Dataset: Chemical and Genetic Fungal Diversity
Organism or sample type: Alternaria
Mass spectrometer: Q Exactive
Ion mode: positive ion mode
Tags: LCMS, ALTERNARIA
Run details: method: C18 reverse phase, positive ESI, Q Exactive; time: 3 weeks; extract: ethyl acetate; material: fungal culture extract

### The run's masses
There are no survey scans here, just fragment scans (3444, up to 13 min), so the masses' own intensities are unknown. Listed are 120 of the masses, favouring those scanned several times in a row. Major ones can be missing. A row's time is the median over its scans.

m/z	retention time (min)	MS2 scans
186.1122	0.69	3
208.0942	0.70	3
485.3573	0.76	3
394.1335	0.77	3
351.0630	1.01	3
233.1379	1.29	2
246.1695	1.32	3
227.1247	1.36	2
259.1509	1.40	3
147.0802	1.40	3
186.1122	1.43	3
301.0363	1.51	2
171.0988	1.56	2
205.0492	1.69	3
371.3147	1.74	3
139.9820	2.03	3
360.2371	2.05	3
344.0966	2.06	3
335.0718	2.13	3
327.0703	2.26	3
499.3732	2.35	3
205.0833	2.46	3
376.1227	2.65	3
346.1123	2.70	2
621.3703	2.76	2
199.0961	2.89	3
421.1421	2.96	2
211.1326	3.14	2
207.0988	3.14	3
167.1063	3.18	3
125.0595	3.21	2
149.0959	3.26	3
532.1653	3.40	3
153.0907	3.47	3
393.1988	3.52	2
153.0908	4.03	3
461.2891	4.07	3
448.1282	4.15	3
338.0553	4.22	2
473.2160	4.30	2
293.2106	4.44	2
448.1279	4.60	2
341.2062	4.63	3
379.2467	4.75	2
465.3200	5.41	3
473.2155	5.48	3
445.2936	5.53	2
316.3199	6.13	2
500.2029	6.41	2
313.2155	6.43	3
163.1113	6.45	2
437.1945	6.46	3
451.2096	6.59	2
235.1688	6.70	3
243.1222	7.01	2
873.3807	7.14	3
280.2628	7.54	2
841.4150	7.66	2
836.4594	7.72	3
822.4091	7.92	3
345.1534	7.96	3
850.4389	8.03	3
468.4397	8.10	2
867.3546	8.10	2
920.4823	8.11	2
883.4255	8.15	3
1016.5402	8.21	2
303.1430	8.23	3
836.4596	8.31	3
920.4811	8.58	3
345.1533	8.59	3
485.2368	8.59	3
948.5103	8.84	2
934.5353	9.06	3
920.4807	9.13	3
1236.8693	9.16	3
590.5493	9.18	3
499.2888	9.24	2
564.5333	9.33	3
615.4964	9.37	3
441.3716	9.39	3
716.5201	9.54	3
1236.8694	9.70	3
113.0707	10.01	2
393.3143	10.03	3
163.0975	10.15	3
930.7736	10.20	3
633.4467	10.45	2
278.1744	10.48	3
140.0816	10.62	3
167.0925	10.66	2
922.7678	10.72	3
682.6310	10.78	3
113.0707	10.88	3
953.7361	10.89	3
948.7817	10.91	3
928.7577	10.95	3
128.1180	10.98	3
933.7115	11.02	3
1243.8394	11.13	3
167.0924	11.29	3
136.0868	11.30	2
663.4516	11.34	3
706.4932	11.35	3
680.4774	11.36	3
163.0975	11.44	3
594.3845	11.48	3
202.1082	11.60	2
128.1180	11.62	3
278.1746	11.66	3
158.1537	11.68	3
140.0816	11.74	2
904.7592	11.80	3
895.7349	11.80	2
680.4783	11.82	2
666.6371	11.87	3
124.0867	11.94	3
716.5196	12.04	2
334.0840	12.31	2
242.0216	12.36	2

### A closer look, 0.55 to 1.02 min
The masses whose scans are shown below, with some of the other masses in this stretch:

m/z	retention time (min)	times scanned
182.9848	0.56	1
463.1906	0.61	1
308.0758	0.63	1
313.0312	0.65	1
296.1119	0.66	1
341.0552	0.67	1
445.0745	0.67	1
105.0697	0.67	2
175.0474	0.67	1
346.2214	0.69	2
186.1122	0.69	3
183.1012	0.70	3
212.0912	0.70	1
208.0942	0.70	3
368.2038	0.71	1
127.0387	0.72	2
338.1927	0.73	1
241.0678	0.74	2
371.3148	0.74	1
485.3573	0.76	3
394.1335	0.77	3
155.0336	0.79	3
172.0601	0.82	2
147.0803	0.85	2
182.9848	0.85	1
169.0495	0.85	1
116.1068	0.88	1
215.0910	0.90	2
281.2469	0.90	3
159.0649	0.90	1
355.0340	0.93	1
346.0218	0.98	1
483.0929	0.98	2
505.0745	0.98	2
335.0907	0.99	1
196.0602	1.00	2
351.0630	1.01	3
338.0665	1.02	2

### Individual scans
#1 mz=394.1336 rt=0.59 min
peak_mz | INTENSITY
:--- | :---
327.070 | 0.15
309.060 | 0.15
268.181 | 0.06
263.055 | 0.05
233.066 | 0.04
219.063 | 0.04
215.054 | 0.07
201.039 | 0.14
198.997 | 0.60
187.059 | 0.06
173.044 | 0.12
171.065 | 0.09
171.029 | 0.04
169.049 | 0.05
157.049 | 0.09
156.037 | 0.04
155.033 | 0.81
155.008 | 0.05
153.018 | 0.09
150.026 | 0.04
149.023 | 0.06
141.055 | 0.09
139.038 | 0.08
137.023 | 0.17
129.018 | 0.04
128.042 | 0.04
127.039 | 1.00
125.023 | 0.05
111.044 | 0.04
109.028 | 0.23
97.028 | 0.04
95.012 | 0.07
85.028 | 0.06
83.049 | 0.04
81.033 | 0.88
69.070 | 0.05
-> The ion is C15H24NO11+. Estimated probability 1.00.
Peak assignments: 327.070 C14H15O9+; 309.060 C14H13O8+; 263.055 C13H11O6+; 233.066 C9H13O7+; 215.054 C9H11O6+; 201.039 C8H9O6+; 187.059 C8H11O5+; 173.044 C7H9O5+; 171.065 C8H11O4+; 171.029 C7H7O5+; 169.049 C8H9O4+; 157.049 C7H9O4+; 155.033 C7H7O4+; 153.018 C7H5O4+; 149.023 C8H5O3+; 141.055 C7H9O3+; 139.038 C7H7O3+; 137.023 C7H5O3+; 129.018 C5H5O4+; 127.039 C6H7O3+; 125.023 C6H5O3+; 111.044 C6H7O2+; 109.028 C6H5O2+; 95.012 C5H3O2+; 85.028 C4H5O2+; 83.049 C5H7O+; 81.033 C5H5O+; 69.070 C5H9+

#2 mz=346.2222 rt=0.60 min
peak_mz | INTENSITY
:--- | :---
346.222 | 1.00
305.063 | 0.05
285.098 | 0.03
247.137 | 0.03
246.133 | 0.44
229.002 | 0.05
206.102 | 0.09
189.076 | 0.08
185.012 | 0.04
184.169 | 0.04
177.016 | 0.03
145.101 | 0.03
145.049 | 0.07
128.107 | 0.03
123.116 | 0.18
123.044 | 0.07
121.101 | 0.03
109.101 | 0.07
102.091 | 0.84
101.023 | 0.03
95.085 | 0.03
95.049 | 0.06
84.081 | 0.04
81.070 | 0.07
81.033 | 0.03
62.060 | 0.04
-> Ion C17H32NO6+, likely [M+H]+ of C17H31NO6; structure open. Estimated probability 0.98.
Peak assignments: 346.222 C17H32NO6+ precursor; 246.133 C11H20NO5+; 206.102 C8H16NO5+; 189.076 C8H13O5+; 184.169 C11H22NO+; 145.049 C6H9O4+; 123.116 C9H15+; 123.044 C7H7O2+; 109.101 C8H13+; 102.091 C5H12NO+; 95.049 C6H7O+; 84.081 C5H10N+; 81.070 C6H9+; 62.060 C2H8NO+
Ranked candidates for C17H31NO6 [M+H]+: CC1(C)CC(O)CC(C)(C)N1CCOC(=O)CCC(=O)OCCO (in silico) 0.16; COC(=O)CC(OCCN1C(C)(C)CC(O)CC1(C)C)C(=O)OC 0.03; other 0.81

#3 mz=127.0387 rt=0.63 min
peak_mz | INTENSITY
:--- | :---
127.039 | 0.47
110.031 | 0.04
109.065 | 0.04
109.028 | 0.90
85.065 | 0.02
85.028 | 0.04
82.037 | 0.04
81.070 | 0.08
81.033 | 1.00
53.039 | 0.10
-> The ion is C6H7O3+. Estimated probability 1.00. Class: Phenols.
Peak assignments: 127.039 C6H7O3+ precursor; 109.028 C6H5O2+ (loss of H2O); 85.028 C4H5O2+ (loss of C2H2O); 81.033 C5H5O+ (loss of CH2O2); 53.039 C4H5+ (loss of C2H2O3)

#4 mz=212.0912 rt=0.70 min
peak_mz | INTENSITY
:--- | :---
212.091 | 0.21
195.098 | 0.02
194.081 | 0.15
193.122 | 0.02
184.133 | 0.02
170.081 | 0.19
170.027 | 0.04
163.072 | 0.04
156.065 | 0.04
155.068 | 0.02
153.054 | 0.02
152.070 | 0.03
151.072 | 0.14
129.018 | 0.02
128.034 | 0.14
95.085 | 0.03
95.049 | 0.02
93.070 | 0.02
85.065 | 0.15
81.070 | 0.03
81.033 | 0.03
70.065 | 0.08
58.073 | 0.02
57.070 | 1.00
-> The ion is C10H14NO4+. Estimated probability 1.00.
Peak assignments: 212.091 C10H14NO4+ precursor; 194.081 C10H12NO3+ (loss of H2O); 170.081 C8H12NO3+ (loss of C2H2O); 128.034 C5H6NO3+ (loss of C5H8O); 85.065 C5H9O+; 70.065 C4H8N+; 57.070 C4H9+

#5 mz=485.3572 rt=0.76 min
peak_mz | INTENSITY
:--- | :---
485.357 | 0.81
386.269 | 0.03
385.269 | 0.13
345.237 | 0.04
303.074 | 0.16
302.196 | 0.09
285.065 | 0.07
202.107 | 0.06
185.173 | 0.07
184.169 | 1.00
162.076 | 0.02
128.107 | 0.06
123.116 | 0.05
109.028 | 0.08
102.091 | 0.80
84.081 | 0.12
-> Ion C26H49N2O6+, likely [M+H]+ of C26H48N2O6; structure open. Estimated probability 0.97.
Peak assignments: 485.357 C26H49N2O6+ precursor; 385.269 C20H37N2O5+; 302.196 C15H28NO5+; 202.107 C9H16NO4+; 184.169 C11H22NO+; 128.107 C7H14NO+; 123.116 C9H15+; 109.028 C6H5O2+; 102.091 C5H12NO+; 84.081 C5H10N+
Ranked candidates for C26H48N2O6 [M+H]+: CC1(C)CC(OC(=O)CCC(=O)OC2CC(C)(C)N(CCO)C(C)(C)C2)CC(C)(C)N1CCO 0.31; CC1(C)CC(O)CC(C)(C)N1CCOC(=O)CCC(=O)OCCN1C(C)(C)CC(O)CC1(C)C (in silico) 0.05; CCON1C(C)(C)CC(OC(=O)CCC(=O)OC2CC(C)(C)N(OCC)C(C)(C)C2)CC1(C)C 0.04; CC(O)N1C(C)(C)CC(OC(=O)CCC(=O)OC2CC(C)(C)N(C(C)O)C(C)(C)C2)CC1(C)C 0.03; other 0.57

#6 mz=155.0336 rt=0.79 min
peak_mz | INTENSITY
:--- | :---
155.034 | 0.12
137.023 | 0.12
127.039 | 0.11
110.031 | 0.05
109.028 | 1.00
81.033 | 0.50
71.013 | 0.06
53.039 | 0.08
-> The ion is C7H7O4+. Estimated probability 1.00.
Peak assignments: 155.034 C7H7O4+ precursor; 137.023 C7H5O3+ (loss of H2O); 127.039 C6H7O3+ (loss of CO); 109.028 C6H5O2+ (loss of CH2O2); 81.033 C5H5O+ (loss of C2H2O3); 71.013 C3H3O2+ (loss of C4H4O2); 53.039 C4H5+

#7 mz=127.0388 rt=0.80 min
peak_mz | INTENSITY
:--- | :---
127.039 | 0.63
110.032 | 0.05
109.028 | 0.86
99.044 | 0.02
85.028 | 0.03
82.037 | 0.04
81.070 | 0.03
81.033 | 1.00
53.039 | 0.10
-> The ion is C6H7O3+. Estimated probability 1.00.
Peak assignments: 127.039 C6H7O3+ precursor; 109.028 C6H5O2+ (loss of H2O); 81.033 C5H5O+ (loss of CH2O2); 53.039 C4H5+ (loss of C2H2O3)

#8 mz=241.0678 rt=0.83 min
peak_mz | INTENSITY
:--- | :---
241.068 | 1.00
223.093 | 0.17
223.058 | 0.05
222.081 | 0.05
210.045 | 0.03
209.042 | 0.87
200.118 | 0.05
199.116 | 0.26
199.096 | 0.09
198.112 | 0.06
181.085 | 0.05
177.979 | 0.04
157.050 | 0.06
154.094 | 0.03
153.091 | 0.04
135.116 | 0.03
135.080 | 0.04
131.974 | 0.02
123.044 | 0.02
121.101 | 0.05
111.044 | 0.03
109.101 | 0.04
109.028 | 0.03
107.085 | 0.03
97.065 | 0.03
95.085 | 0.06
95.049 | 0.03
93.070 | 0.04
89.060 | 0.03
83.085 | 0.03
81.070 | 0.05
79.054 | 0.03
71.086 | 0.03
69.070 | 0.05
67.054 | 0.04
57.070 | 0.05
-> Ion C9H14NaO6+, likely [M+Na]+ of C9H14O6; structure open. Estimated probability 0.94.
Peak assignments: 241.068 C9H14NaO6+ precursor; 209.042 C8H10NaO5+ (loss of CH4O); 157.050 C7H9O4+ (loss of C2H5NaO2); 95.085 C7H11+; 93.070 C7H9+; 81.070 C6H9+; 69.070 C5H9+; 67.054 C5H7+; 57.070 C4H9+

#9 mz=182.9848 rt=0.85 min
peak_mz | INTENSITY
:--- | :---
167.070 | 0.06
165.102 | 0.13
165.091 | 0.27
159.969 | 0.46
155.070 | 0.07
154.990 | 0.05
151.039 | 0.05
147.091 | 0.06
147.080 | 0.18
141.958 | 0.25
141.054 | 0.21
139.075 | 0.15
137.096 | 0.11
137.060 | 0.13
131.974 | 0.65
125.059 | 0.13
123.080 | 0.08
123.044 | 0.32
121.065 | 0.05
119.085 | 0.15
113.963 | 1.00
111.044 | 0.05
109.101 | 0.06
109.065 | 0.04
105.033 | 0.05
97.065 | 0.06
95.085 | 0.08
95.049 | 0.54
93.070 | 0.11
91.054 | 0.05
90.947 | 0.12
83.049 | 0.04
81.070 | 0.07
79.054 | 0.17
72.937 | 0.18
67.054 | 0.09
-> Likely iron adduct ion: FeC5H7N2O2+. Estimated probability 0.88.

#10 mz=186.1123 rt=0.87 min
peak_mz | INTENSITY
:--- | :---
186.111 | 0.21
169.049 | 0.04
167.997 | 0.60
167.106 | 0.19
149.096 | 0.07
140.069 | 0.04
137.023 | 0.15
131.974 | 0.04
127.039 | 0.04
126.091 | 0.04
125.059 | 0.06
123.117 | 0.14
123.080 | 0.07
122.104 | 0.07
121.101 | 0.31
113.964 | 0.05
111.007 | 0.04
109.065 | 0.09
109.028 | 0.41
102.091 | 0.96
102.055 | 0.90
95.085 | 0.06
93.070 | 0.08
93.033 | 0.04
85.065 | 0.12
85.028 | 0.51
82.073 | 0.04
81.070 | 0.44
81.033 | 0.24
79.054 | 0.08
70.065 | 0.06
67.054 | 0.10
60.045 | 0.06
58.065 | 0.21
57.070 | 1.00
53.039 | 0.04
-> Ion C9H16NO3+, likely [M+H]+ of C9H15NO3; structure open. Estimated probability 0.78.
Peak assignments: 186.111 C9H16NO3+ precursor; 125.059 C7H9O2+ (loss of C2H7NO); 123.080 C8H11O+ (loss of CH5NO2); 109.065 C7H9O+ (loss of C2H7NO2); 109.028 C6H5O2+; 102.091 C5H12NO+ (loss of C4H4O2); 102.055 C4H8NO2+ (loss of C5H8O); 95.085 C7H11+ (loss of C2H5NO3); 93.070 C7H9+ (loss of C2H7NO3); 93.033 C6H5O+; 85.065 C5H9O+; 85.028 C4H5O2+; 81.070 C6H9+; 81.033 C5H5O+; 79.054 C6H7+; 70.065 C4H8N+; 67.054 C5H7+; 60.045 C2H6NO+; 58.065 C3H8N+; 57.070 C4H9+

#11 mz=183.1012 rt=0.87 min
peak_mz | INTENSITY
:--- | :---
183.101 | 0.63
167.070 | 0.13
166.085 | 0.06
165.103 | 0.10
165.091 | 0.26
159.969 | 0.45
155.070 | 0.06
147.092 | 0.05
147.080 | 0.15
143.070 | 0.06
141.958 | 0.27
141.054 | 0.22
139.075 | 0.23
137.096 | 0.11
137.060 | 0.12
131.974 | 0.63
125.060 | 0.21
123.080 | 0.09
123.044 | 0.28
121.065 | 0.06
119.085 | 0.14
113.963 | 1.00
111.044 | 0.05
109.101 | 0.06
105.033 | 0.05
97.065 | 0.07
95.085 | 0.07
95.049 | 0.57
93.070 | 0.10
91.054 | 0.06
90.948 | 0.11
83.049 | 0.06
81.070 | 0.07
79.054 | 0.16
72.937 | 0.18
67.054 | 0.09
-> Ion C10H15O3+, likely [M+H]+ of C10H14O3; structure open. Estimated probability 0.78.
Peak assignments: 183.101 C10H15O3+ precursor; 167.070 C9H11O3+ (loss of CH4); 165.091 C10H13O2+ (loss of H2O); 155.070 C8H11O3+ (loss of C2H4); 147.080 C10H11O+ (loss of 2 H2O); 143.070 C7H11O3+ (loss of C3H4); 141.054 C7H9O3+ (loss of C3H6); 139.075 C8H11O2+ (loss of C2H4O); 137.096 C9H13O+ (loss of CH2O2); 137.060 C8H9O2+ (loss of C2H6O); 125.060 C7H9O2+ (loss of C3H6O); 123.080 C8H11O+ (loss of C2H4O2); 123.044 C7H7O2+ (loss of C3H8O); 121.065 C8H9O+ (loss of C2H6O2); 119.085 C9H11+ (loss of CH2O2 + H2O); 111.044 C6H7O2+ (loss of C4H8O); 109.101 C8H13+ (loss of C2H2O3); 105.033 C7H5O+; 97.065 C6H9O+ (loss of C4H6O2); 95.085 C7H11+ (loss of C3H4O3); 95.049 C6H7O+ (loss of C4H8O2); 93.070 C7H9+ (loss of C3H6O3); 91.054 C7H7+ (loss of C3H8O3); 83.049 C5H7O+; 81.070 C6H9+; 79.054 C6H7+; 67.054 C5H7+

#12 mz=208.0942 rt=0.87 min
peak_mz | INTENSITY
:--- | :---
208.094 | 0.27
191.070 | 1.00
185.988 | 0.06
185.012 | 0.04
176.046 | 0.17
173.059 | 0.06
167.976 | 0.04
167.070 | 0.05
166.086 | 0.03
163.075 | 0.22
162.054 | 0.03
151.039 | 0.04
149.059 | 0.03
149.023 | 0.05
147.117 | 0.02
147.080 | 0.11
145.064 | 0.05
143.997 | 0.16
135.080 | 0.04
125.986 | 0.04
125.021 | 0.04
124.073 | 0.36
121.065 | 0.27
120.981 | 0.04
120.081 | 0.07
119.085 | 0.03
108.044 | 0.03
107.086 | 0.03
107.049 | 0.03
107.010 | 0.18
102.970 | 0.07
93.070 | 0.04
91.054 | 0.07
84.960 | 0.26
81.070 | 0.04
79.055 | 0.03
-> Elutes with scan 10, and the two masses fit one molecule, C9H15NO3, as [M+H]+ there and [M+Na]+ here. So this ion is probably C9H15NNaO3+.

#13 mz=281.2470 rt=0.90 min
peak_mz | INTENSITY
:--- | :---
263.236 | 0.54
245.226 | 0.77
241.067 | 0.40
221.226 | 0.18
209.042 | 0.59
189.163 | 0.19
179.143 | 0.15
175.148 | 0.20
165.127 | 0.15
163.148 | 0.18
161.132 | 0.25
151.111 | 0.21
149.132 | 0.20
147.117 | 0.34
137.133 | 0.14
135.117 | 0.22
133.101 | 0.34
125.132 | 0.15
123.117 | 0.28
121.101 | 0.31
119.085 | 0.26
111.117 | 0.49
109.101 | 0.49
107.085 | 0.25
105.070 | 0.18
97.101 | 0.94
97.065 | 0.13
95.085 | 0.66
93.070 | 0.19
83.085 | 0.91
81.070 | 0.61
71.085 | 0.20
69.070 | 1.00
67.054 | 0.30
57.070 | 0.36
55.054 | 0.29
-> The ion is C18H33O2+. Estimated probability 1.00. Class: Fatty Acyls.
Peak assignments: 263.236 C18H31O+ (loss of H2O); 245.226 C18H29+ (loss of 2 H2O); 221.226 C16H29+ (loss of C2H4O2); 179.143 C12H19O+; 165.127 C11H17O+; 163.148 C12H19+; 151.111 C10H15O+; 149.132 C11H17+; 147.117 C11H15+; 137.133 C10H17+; 135.117 C10H15+; 133.101 C10H13+; 125.132 C9H17+; 123.117 C9H15+; 121.101 C9H13+; 119.085 C9H11+; 111.117 C8H15+; 109.101 C8H13+; 107.085 C8H11+; 105.070 C8H9+; 97.101 C7H13+; 97.065 C6H9O+; 95.085 C7H11+; 93.070 C7H9+; 83.085 C6H11+; 81.070 C6H9+; 71.085 C5H11+; 69.070 C5H9+; 67.054 C5H7+; 57.070 C4H9+; 55.054 C4H7+

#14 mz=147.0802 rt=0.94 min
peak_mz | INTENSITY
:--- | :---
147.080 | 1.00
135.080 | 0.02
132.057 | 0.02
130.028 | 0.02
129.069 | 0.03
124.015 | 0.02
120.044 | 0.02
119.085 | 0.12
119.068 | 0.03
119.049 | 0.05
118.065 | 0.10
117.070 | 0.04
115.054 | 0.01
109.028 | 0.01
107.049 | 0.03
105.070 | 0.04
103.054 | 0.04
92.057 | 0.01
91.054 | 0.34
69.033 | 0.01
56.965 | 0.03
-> The ion is C10H11O+. Estimated probability 1.00.
Peak assignments: 147.080 C10H11O+ precursor; 129.069 C10H9+ (loss of H2O); 119.085 C9H11+ (loss of CO); 119.049 C8H7O+ (loss of C2H4); 117.070 C9H9+ (loss of CH2O); 107.049 C7H7O+ (loss of C3H4); 105.070 C8H9+ (loss of C2H2O); 103.054 C8H7+ (loss of C2H4O); 91.054 C7H7+ (loss of C3H4O)

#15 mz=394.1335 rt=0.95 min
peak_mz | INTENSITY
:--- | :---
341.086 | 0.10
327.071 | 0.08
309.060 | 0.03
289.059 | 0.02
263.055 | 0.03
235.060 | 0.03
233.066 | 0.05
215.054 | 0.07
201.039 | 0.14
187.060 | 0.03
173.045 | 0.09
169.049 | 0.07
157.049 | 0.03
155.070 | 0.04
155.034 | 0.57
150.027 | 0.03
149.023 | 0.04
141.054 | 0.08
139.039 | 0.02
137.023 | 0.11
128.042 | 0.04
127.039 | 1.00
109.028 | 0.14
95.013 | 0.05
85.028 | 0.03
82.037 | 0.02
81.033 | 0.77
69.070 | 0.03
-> The ion is C15H24NO11+. Estimated probability 1.00.
Peak assignments: 341.086 C15H17O9+ (loss of 2 H2O + NH3); 327.071 C14H15O9+; 233.066 C9H13O7+; 215.054 C9H11O6+; 201.039 C8H9O6+; 173.045 C7H9O5+; 169.049 C8H9O4+; 155.034 C7H7O4+; 149.023 C8H5O3+; 141.054 C7H9O3+; 137.023 C7H5O3+; 127.039 C6H7O3+; 109.028 C6H5O2+; 95.013 C5H3O2+; 81.033 C5H5O+

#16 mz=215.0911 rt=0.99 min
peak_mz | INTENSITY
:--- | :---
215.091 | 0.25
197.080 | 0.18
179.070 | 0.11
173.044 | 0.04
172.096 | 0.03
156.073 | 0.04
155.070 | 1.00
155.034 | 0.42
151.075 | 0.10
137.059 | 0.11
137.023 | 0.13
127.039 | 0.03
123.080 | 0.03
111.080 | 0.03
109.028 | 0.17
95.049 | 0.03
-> The ion is C10H15O5+. Estimated probability 0.99.
Peak assignments: 215.091 C10H15O5+ precursor; 197.080 C10H13O4+ (loss of H2O); 179.070 C10H11O3+ (loss of 2 H2O); 173.044 C7H9O5+ (loss of C3H6); 155.070 C8H11O3+ (loss of C2H4O2); 155.034 C7H7O4+ (loss of C3H8O); 151.075 C9H11O2+ (loss of CH2O2 + H2O); 137.059 C8H9O2+ (loss of C2H6O3); 137.023 C7H5O3+; 109.028 C6H5O2+

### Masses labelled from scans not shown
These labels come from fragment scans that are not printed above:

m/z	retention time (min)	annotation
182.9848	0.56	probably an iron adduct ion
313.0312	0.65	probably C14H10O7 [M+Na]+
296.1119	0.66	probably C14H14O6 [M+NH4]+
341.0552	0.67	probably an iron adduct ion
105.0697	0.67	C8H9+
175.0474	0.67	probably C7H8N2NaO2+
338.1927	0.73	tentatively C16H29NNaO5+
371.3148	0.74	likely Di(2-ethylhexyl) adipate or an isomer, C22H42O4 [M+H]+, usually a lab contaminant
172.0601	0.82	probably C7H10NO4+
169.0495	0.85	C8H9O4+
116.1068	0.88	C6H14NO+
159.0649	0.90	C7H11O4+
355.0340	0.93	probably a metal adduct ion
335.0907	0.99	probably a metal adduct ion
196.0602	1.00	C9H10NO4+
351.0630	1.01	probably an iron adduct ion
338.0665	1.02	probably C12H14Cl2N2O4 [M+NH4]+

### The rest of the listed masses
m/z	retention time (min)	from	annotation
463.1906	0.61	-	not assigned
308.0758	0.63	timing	probably [M+NH4]+ of the molecule that gives 313.0312 (C14H10O7)
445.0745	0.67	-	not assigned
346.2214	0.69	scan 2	probably C17H31NO6 [M+H]+
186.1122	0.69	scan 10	probably C9H15NO3 [M+H]+
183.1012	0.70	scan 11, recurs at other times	probably C10H14O3 [M+H]+ (perhaps background, or a peak's tail)
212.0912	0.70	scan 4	C10H14NO4+
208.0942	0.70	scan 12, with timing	probably [M+Na]+ of the molecule that gives 186.1122 (C9H15NO3)
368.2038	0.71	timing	probably [M+Na]+ of the molecule that gives 346.2214 (C17H31NO6)
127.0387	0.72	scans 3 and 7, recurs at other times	C6H7O3+ (perhaps background, or a peak's tail)
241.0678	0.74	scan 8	probably C9H14O6 [M+Na]+
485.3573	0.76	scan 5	probably C26H48N2O6 [M+H]+
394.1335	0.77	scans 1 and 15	C15H24NO11+
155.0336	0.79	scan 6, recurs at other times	C7H7O4+ (perhaps background, or a peak's tail)
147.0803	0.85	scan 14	C10H11O+
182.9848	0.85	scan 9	probably an iron adduct ion
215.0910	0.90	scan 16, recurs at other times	C10H15O5+ (perhaps background, or a peak's tail)
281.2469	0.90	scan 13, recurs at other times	C18H33O2+ (perhaps background, or a peak's tail)
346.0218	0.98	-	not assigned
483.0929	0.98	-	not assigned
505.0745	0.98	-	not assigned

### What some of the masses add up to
- At 0.65 min, 2 masses probably come from one molecule, C14H10O7: 313.0312 [M+Na]+ and 308.0758 [M+NH4]+.
- At 0.69 min, 2 masses probably come from one molecule, C17H31NO6: 346.2214 [M+H]+ and 368.2038 [M+Na]+.
- At 0.69 min, 2 masses probably come from one molecule, C9H15NO3: 186.1122 [M+H]+ and 208.0942 [M+Na]+.